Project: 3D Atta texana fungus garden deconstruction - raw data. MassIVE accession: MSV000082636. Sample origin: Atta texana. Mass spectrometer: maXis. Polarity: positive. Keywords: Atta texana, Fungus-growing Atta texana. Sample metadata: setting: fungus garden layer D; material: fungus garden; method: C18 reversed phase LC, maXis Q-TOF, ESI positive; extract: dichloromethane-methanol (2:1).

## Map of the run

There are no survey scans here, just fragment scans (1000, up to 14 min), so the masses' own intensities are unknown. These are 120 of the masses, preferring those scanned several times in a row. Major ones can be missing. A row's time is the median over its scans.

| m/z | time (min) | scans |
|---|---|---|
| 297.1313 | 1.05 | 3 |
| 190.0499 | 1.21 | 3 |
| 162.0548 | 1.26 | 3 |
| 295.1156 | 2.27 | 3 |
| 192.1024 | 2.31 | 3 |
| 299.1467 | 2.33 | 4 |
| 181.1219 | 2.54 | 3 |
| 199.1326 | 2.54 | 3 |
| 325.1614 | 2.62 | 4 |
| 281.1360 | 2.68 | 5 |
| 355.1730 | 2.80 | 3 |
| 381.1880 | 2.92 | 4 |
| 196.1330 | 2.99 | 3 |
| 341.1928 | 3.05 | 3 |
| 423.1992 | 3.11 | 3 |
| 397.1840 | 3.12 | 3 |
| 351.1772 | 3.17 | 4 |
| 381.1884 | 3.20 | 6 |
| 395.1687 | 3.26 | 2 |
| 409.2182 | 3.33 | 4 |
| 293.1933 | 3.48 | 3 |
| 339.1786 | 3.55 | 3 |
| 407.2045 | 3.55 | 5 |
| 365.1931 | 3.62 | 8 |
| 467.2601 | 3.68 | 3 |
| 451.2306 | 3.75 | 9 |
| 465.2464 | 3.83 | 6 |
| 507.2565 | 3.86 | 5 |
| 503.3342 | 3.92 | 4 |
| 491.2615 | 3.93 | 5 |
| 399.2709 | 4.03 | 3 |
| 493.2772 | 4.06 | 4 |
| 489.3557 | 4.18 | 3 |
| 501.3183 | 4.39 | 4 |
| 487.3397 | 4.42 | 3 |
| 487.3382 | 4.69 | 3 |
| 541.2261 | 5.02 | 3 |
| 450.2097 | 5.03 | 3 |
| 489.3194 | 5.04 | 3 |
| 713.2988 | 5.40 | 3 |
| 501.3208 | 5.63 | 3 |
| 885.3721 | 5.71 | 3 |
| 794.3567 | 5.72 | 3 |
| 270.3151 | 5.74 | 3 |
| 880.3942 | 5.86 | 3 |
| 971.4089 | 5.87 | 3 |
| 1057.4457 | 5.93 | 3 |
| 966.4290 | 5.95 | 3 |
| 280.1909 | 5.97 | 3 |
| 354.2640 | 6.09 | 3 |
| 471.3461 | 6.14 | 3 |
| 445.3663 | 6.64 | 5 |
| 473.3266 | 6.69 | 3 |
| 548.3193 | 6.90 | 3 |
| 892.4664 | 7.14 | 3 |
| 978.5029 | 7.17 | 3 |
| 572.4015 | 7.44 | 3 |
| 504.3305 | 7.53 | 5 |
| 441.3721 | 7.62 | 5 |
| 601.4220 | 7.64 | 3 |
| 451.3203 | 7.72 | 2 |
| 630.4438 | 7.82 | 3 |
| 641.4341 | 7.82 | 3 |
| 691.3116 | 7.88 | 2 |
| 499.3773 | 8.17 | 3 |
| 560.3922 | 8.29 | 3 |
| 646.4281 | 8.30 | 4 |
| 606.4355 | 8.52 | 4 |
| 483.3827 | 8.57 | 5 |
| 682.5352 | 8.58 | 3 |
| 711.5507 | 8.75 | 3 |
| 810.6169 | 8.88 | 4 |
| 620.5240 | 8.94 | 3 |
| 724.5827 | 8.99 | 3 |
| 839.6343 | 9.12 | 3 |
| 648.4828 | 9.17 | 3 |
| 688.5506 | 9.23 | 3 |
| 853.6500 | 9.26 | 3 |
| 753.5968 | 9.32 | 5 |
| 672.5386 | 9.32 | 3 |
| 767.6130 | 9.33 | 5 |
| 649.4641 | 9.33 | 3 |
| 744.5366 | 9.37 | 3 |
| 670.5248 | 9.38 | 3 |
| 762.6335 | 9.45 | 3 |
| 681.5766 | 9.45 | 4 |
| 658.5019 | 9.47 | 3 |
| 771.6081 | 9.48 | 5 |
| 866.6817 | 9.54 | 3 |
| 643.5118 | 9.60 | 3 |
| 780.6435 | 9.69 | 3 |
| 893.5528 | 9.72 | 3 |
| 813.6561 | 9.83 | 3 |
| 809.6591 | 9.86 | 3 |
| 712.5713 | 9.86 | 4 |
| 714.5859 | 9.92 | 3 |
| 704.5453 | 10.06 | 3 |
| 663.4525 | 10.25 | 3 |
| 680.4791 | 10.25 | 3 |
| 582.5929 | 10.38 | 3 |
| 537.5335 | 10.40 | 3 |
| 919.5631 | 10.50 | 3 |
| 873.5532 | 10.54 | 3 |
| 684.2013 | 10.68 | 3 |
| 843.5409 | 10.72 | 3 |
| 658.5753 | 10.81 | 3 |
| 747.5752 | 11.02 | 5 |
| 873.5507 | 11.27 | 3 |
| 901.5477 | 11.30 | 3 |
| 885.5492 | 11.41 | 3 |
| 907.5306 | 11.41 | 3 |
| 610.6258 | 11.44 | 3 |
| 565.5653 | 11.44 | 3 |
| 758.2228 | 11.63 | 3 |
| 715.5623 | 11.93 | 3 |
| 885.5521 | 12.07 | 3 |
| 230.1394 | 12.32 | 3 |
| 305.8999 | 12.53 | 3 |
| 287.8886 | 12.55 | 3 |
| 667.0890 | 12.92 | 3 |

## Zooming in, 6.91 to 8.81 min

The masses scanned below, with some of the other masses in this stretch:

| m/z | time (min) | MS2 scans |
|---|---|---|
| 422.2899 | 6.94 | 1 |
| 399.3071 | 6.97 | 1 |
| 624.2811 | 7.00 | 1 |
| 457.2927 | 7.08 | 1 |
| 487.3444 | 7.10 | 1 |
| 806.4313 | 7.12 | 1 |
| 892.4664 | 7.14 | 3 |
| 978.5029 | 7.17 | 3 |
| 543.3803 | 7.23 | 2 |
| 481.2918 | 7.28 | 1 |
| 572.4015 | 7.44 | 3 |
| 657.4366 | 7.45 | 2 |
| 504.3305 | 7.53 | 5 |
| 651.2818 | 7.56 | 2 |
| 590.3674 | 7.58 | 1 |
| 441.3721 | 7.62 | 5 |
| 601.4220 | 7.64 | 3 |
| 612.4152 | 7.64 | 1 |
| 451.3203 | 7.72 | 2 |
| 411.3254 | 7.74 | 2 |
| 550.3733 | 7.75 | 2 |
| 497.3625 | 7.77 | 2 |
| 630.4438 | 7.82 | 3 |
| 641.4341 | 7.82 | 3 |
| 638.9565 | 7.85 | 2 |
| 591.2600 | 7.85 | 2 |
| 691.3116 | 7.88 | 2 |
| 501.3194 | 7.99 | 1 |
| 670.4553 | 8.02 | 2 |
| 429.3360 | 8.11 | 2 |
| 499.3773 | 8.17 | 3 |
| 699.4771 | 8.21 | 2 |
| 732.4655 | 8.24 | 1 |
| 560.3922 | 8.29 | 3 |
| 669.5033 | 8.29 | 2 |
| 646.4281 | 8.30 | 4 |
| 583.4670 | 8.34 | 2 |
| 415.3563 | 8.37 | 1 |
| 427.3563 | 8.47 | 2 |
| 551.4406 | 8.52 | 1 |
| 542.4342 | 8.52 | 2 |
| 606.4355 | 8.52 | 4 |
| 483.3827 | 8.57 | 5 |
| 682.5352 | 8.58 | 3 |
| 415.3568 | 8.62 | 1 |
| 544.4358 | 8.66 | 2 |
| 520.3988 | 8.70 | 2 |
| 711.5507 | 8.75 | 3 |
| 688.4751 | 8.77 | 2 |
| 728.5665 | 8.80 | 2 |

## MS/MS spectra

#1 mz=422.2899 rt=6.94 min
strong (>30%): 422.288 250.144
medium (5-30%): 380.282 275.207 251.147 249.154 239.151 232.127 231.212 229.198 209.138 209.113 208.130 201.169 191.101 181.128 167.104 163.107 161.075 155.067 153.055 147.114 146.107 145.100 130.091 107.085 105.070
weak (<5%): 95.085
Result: Ion formula probably C24H40NO5+. Estimated probability 0.74.
Peak assignments:
  422.288 C24H40NO5+ (precursor)
  250.144 C14H20NO3+ (C10H20O2 lost)
  231.212 C17H27+ (C7H13NO5 lost)
  209.138 C9H21O5+
  153.055 C8H9O3+
  145.100 C11H13+
  107.085 C8H11+
  105.070 C8H9+
  95.085 C7H11+

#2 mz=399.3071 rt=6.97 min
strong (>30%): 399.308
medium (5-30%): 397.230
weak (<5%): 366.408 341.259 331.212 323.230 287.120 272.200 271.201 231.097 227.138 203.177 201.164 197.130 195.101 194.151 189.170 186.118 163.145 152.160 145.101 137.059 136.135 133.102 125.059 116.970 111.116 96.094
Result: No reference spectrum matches. No formula scored well. Small ions: 145.101 C11H13+, 111.116 C8H15+.

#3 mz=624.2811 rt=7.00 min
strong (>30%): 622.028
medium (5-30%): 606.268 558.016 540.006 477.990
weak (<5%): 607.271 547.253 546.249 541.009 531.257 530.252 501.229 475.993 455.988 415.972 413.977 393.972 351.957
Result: Ion formula probably C35H38N5O6+. This ion alone may not settle the call. Much of the strong signal is not assigned to this ion.

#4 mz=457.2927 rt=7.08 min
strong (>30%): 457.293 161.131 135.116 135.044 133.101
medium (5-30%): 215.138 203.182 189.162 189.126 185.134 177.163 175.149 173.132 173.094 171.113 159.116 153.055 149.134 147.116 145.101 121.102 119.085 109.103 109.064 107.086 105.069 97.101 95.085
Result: Composition C28H41O5+; not identified further. This scan alone may not settle the call. Estimated probability 0.94.
Possible structures (probability):
  Ambruticin, CCC1OC(C(C)=CC(C)C=CC2C(C)C2C=CC2OC(CC(=O)O)CC(O)C2O)CC=C1C as [M+H-H2O]+: 6%
  Tolypodiol, COC(=O)c1ccc2c(c1)CC1C(C)(CCC3C1(C)CC(O)C1C(C)(C)CCC(O)C13C)O2 as [M+H]+: 4%
  COC=C(C#CC(=O)OC)C1CCC2C3CCC4CC(OC(C)=O)CCC4(C)C3CCC12C as [M+H]+: 3%
  other: 87%
Peak assignments:
  457.293 C28H41O5+ (precursor)
  177.163 C13H21+
  173.132 C13H17+
  161.131 C12H17+
  159.116 C12H15+
  153.055 C8H9O3+
  147.116 C11H15+
  145.101 C11H13+
  135.116 C10H15+
  135.044 C8H7O2+
  133.101 C10H13+
  119.085 C9H11+
  107.086 C8H11+
  97.101 C7H13+
  95.085 C7H11+

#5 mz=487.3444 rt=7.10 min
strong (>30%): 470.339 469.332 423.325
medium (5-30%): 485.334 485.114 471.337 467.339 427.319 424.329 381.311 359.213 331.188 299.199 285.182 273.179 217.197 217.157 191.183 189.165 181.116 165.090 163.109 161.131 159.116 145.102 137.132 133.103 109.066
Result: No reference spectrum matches. No formula scored well. Losses from the precursor: HF to 467.339. Small ions: 159.116 C12H15+, 137.132 C10H17+.

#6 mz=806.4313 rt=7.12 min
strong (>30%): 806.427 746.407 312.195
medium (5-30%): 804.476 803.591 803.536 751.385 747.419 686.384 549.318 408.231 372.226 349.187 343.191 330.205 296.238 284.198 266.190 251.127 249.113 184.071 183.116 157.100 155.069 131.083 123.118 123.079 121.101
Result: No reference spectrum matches. No formula scored well. Small ions: 121.101 C9H13+.

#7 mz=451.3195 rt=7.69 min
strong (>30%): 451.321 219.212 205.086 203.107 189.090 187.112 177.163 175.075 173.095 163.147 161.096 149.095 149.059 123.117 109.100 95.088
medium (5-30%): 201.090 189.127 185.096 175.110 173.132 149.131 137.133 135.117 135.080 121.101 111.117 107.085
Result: Ion formula probably C30H43O3+. Estimated probability 0.74.
Peak assignments:
  451.321 C30H43O3+ (precursor)
  219.212 C16H27+
  205.086 C12H13O3+
  203.107 C13H15O2+
  201.090 C13H13O2+
  189.127 C13H17O+
  189.090 C12H13O2+
  187.112 C13H15O+
  185.096 C13H13O+
  177.163 C13H21+
  175.075 C11H11O2+
  173.132 C13H17+
  173.095 C12H13O+
  163.147 C12H19+
  161.096 C11H13O+
  149.095 C10H13O+
  149.059 C9H9O2+
  137.133 C10H17+
  135.117 C10H15+
  135.080 C9H11O+
  123.117 C9H15+
  121.101 C9H13+
  111.117 C8H15+
  107.085 C8H11+

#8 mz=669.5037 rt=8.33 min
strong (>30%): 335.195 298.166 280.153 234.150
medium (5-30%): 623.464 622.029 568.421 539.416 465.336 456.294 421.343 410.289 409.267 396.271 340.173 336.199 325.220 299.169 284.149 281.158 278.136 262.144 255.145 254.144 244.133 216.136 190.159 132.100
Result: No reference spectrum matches. No formula scored well. Losses from the precursor: C2H6O to 623.464.

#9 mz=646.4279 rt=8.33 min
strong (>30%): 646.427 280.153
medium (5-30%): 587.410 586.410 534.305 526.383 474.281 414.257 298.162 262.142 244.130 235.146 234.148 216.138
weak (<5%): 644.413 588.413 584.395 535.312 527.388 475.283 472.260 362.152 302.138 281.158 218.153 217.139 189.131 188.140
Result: Ion C35H61NNaO8+, likely [M+Na]+ of C35H61NO8; structure open. Estimated probability 0.73.
Peak assignments:
  646.427 C35H61NNaO8+ (precursor)
  535.312 C27H46NNaO8+•
  534.305 C27H45NNaO8+ (C8H16 lost)
  474.281 C25H41NNaO6+ (C10H20O2 lost)
  302.138 C17H20NO4+
  298.162 C13H25NNaO5+
  244.130 C13H19NNaO2+
  234.148 C14H20NO2+
  218.153 C14H20NO+
  216.138 C14H18NO+
  188.140 C11H19NNa+

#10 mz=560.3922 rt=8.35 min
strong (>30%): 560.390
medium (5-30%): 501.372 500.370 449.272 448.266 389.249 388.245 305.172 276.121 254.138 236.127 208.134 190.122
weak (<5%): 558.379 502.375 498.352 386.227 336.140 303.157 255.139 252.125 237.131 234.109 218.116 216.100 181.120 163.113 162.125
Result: Ion C31H55NNaO6+, likely [M+Na]+ of C31H55NO6; structure open. Estimated probability 0.84.
Peak assignments:
  560.390 C31H55NNaO6+ (precursor)
  500.370 C29H51NNaO4+ (C2H4O2 lost)
  449.272 C23H40NNaO6+•
  448.266 C23H39NNaO6+ (C8H16 lost)
  388.245 C21H35NNaO4+ (C10H20O2 lost)
  305.172 C16H26NaO4+
  303.157 C16H24NaO4+
  276.121 C13H19NNaO4+
  254.138 C13H20NO4+
  236.127 C13H18NO3+
  234.109 C11H17NNaO3+
  218.116 C11H17NNaO2+
  216.100 C11H15NNaO2+
  208.134 C12H18NO2+
  190.122 C12H16NO+
  181.120 C9H18NaO2+
  162.125 C9H17NNa+

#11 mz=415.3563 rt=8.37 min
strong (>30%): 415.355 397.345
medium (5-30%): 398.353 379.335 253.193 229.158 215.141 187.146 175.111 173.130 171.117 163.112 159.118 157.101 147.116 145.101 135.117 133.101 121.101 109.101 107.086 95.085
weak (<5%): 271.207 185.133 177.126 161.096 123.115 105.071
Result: Level 3: related to the [M+H]+ ion of 7-Oxocholesterol, CC(C)CCCC(C)C1CCC2C3C(=O)C=C4CC(O)CCC4(C)C3CCC12C, with +CH2 (+14.0157 Da). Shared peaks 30, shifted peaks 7. So [M+H]+ of C28H46O2. Likely change: one more CH2 (methylated form or homolog). The link is tentative.
Peak assignments:
  415.355 C28H47O2+ (precursor)
  397.345 C28H45O+ (H2O lost)
  379.335 C28H43+ (2 H2O lost)
  229.158 C16H21O+ (C12H26O lost)
  175.111 C12H15O+
  171.117 C13H15+
  163.112 C11H15O+
  161.096 C11H13O+
  157.101 C12H13+
  147.116 C11H15+
  145.101 C11H13+
  135.117 C10H15+
  133.101 C10H13+
  121.101 C9H13+
  109.101 C8H13+
  107.086 C8H11+
  105.071 C8H9+
  95.085 C7H11+

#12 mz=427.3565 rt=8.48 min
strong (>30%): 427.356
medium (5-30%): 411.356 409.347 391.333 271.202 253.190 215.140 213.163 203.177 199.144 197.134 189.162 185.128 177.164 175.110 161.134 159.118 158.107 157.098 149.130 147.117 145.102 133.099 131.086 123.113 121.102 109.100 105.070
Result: Composition C29H47O2+; not identified further. This scan alone may not settle the call.

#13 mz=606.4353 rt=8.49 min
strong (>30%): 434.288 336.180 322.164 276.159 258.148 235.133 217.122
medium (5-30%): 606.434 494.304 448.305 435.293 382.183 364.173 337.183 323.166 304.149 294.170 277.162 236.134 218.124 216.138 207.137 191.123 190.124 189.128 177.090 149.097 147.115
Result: Ion formula probably C35H60NO7+. This scan alone may not settle the call. Estimated probability 0.71.
Peak assignments:
  606.434 C35H60NO7+ (precursor)
  448.305 C26H42NO5+ (C9H18O2 lost)
  434.288 C25H40NO5+ (C10H20O2 lost)
  364.173 C19H26NO6+
  336.180 C18H26NO5+
  322.164 C17H24NO5+
  294.170 C16H24NO4+
  276.159 C16H22NO3+
  258.148 C16H20NO2+
  235.133 C14H19O3+
  217.122 C14H17O2+
  216.138 C14H18NO+
  207.137 C13H19O2+
  177.090 C11H13O2+

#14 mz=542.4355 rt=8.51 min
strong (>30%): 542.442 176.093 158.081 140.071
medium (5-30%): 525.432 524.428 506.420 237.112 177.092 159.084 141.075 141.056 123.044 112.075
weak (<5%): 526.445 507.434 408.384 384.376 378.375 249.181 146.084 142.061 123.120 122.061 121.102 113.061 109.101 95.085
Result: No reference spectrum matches. No formula scored well. Small ions: 158.081 C7H12NO3+, 140.071 C7H10NO2+.

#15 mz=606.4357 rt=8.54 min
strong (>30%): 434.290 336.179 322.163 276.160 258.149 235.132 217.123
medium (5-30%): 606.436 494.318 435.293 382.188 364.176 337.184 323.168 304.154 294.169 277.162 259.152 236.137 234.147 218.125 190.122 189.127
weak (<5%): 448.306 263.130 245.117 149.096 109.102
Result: Ion formula probably C35H60NO7+. This scan alone may not settle the call. Estimated probability 0.77.
Peak assignments:
  606.436 C35H60NO7+ (precursor)
  448.306 C26H42NO5+ (C9H18O2 lost)
  434.290 C25H40NO5+ (C10H20O2 lost)
  364.176 C19H26NO6+
  336.179 C18H26NO5+
  322.163 C17H24NO5+
  304.154 C17H22NO4+
  294.169 C16H24NO4+
  276.160 C16H22NO3+
  258.149 C16H20NO2+
  235.132 C14H19O3+
  217.123 C14H17O2+
  190.122 C12H16NO+
  189.127 C13H17O+
  149.096 C10H13O+

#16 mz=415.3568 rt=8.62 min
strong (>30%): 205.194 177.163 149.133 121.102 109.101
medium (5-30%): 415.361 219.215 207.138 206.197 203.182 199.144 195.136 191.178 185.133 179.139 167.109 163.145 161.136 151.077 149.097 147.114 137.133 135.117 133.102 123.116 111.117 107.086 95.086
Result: Ion C28H47O2+, likely [M+H]+ of C28H46O2; structure open. Estimated probability 0.80.
Peak assignments:
  415.361 C28H47O2+ (precursor)
  207.138 C13H19O2+
  205.194 C15H25+
  185.133 C14H17+
  177.163 C13H21+
  149.133 C11H17+
  137.133 C10H17+
  135.117 C10H15+
  133.102 C10H13+
  121.102 C9H13+
  111.117 C8H15+
  109.101 C8H13+
  107.086 C8H11+
  95.086 C7H11+

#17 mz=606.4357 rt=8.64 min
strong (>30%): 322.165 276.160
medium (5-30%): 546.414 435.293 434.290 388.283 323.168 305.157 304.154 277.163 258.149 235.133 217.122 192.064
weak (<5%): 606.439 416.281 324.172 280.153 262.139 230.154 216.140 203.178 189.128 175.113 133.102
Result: Ion formula probably C35H60NO7+. This scan alone may not settle the call. Estimated probability 0.81.
Peak assignments:
  606.439 C35H60NO7+ (precursor)
  546.414 C33H56NO5+ (C2H4O2 lost)
  434.290 C25H40NO5+ (C10H20O2 lost)
  388.283 C24H38NO3+
  322.165 C17H24NO5+
  304.154 C17H22NO4+
  276.160 C16H22NO3+
  258.149 C16H20NO2+
  235.133 C14H19O3+
  217.122 C14H17O2+
  192.064 C10H10NO3+

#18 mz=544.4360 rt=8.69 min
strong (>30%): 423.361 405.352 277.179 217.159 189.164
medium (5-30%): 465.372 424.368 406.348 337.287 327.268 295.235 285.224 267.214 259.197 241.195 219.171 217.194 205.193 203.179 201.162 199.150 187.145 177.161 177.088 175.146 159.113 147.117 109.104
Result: Ion formula probably C34H58NO4+. This scan alone may not settle the call. Estimated probability 0.85.
Peak assignments:
  465.372 C32H49O2+
  424.368 C30H48O+•
  423.361 C30H47O+ (C4H11NO3 lost)
  337.287 C25H37+
  327.268 C23H35O+
  277.179 C17H25O3+
  241.195 C18H25+
  217.194 C16H25+
  217.159 C15H21O+
  203.179 C15H23+
  189.164 C14H21+
  147.117 C11H15+

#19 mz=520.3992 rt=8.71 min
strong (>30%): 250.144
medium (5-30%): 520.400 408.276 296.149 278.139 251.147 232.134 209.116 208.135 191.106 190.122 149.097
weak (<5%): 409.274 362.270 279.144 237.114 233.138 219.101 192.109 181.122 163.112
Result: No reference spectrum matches. Ranked ion formulas (unconfirmed): C31H54NO5+ 0.80. Under C31H54NO5+: peaks explained: 296.149 C15H22NO5+, 278.139 C15H20NO4+, 250.144 C14H20NO3+, 232.134 C14H18NO2+, 209.116 C12H17O3+, 191.106 C12H15O2+, 190.122 C12H16NO+, 149.097 C10H13O+.

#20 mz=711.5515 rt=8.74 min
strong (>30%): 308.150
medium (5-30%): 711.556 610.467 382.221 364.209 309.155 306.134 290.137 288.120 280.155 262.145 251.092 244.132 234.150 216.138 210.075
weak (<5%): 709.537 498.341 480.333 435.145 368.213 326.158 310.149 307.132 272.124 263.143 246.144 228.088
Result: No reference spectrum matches. Ranked ion formulas (unconfirmed): C40H75N2O8+ 0.31.

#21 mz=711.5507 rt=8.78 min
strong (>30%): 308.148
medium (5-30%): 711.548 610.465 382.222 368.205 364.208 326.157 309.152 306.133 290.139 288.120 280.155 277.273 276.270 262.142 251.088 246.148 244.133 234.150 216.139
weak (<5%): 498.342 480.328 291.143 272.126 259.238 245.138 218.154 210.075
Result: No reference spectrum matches. Ranked ion formulas (unconfirmed): C40H75N2O8+ 0.38.

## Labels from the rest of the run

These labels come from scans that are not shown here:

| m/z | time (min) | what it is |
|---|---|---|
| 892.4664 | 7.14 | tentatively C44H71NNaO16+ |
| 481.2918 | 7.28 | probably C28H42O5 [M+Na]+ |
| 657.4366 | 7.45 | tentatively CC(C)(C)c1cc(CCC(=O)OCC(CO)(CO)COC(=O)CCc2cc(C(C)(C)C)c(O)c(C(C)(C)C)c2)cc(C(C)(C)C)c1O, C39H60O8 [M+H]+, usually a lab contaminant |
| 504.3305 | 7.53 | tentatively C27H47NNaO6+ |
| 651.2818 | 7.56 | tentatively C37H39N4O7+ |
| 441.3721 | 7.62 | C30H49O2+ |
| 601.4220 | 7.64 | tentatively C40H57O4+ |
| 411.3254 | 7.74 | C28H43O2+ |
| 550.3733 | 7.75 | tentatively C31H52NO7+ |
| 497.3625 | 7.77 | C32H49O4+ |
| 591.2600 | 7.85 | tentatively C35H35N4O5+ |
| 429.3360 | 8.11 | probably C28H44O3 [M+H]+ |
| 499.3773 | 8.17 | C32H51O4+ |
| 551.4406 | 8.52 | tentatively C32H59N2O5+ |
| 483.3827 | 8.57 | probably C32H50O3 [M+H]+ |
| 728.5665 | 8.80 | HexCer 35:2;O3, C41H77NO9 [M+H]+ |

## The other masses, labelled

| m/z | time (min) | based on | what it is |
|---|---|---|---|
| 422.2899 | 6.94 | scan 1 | tentatively C24H40NO5+ |
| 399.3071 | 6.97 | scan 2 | no label |
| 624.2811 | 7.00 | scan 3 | tentatively C35H38N5O6+ (the spectrum may be mixed) |
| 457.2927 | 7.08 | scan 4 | probably C28H41O5+ |
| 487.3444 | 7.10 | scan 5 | no label |
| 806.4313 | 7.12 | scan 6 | no label |
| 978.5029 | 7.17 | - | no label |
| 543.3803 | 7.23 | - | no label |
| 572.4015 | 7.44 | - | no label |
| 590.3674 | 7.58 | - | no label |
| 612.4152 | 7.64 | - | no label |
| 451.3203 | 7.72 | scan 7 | tentatively C30H43O3+ |
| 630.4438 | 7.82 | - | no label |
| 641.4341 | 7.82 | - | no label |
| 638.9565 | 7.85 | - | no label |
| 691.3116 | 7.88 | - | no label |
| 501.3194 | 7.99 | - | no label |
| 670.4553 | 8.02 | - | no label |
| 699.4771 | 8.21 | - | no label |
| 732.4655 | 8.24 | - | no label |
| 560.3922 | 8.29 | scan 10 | probably C31H55NO6 [M+Na]+ |
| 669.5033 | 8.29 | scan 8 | no label |
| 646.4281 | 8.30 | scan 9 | probably C35H61NO8 [M+Na]+ |
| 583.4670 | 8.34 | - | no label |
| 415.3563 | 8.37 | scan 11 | probably C28H46O2 [M+H]+ |
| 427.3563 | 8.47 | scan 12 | probably C29H47O2+ |
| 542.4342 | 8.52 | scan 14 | no label |
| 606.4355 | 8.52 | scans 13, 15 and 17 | tentatively C35H60NO7+ |
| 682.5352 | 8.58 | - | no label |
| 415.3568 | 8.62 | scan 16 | probably C28H46O2 [M+H]+ |
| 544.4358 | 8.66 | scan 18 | tentatively C34H58NO4+ |
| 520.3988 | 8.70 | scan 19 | no label |
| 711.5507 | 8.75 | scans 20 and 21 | no label |
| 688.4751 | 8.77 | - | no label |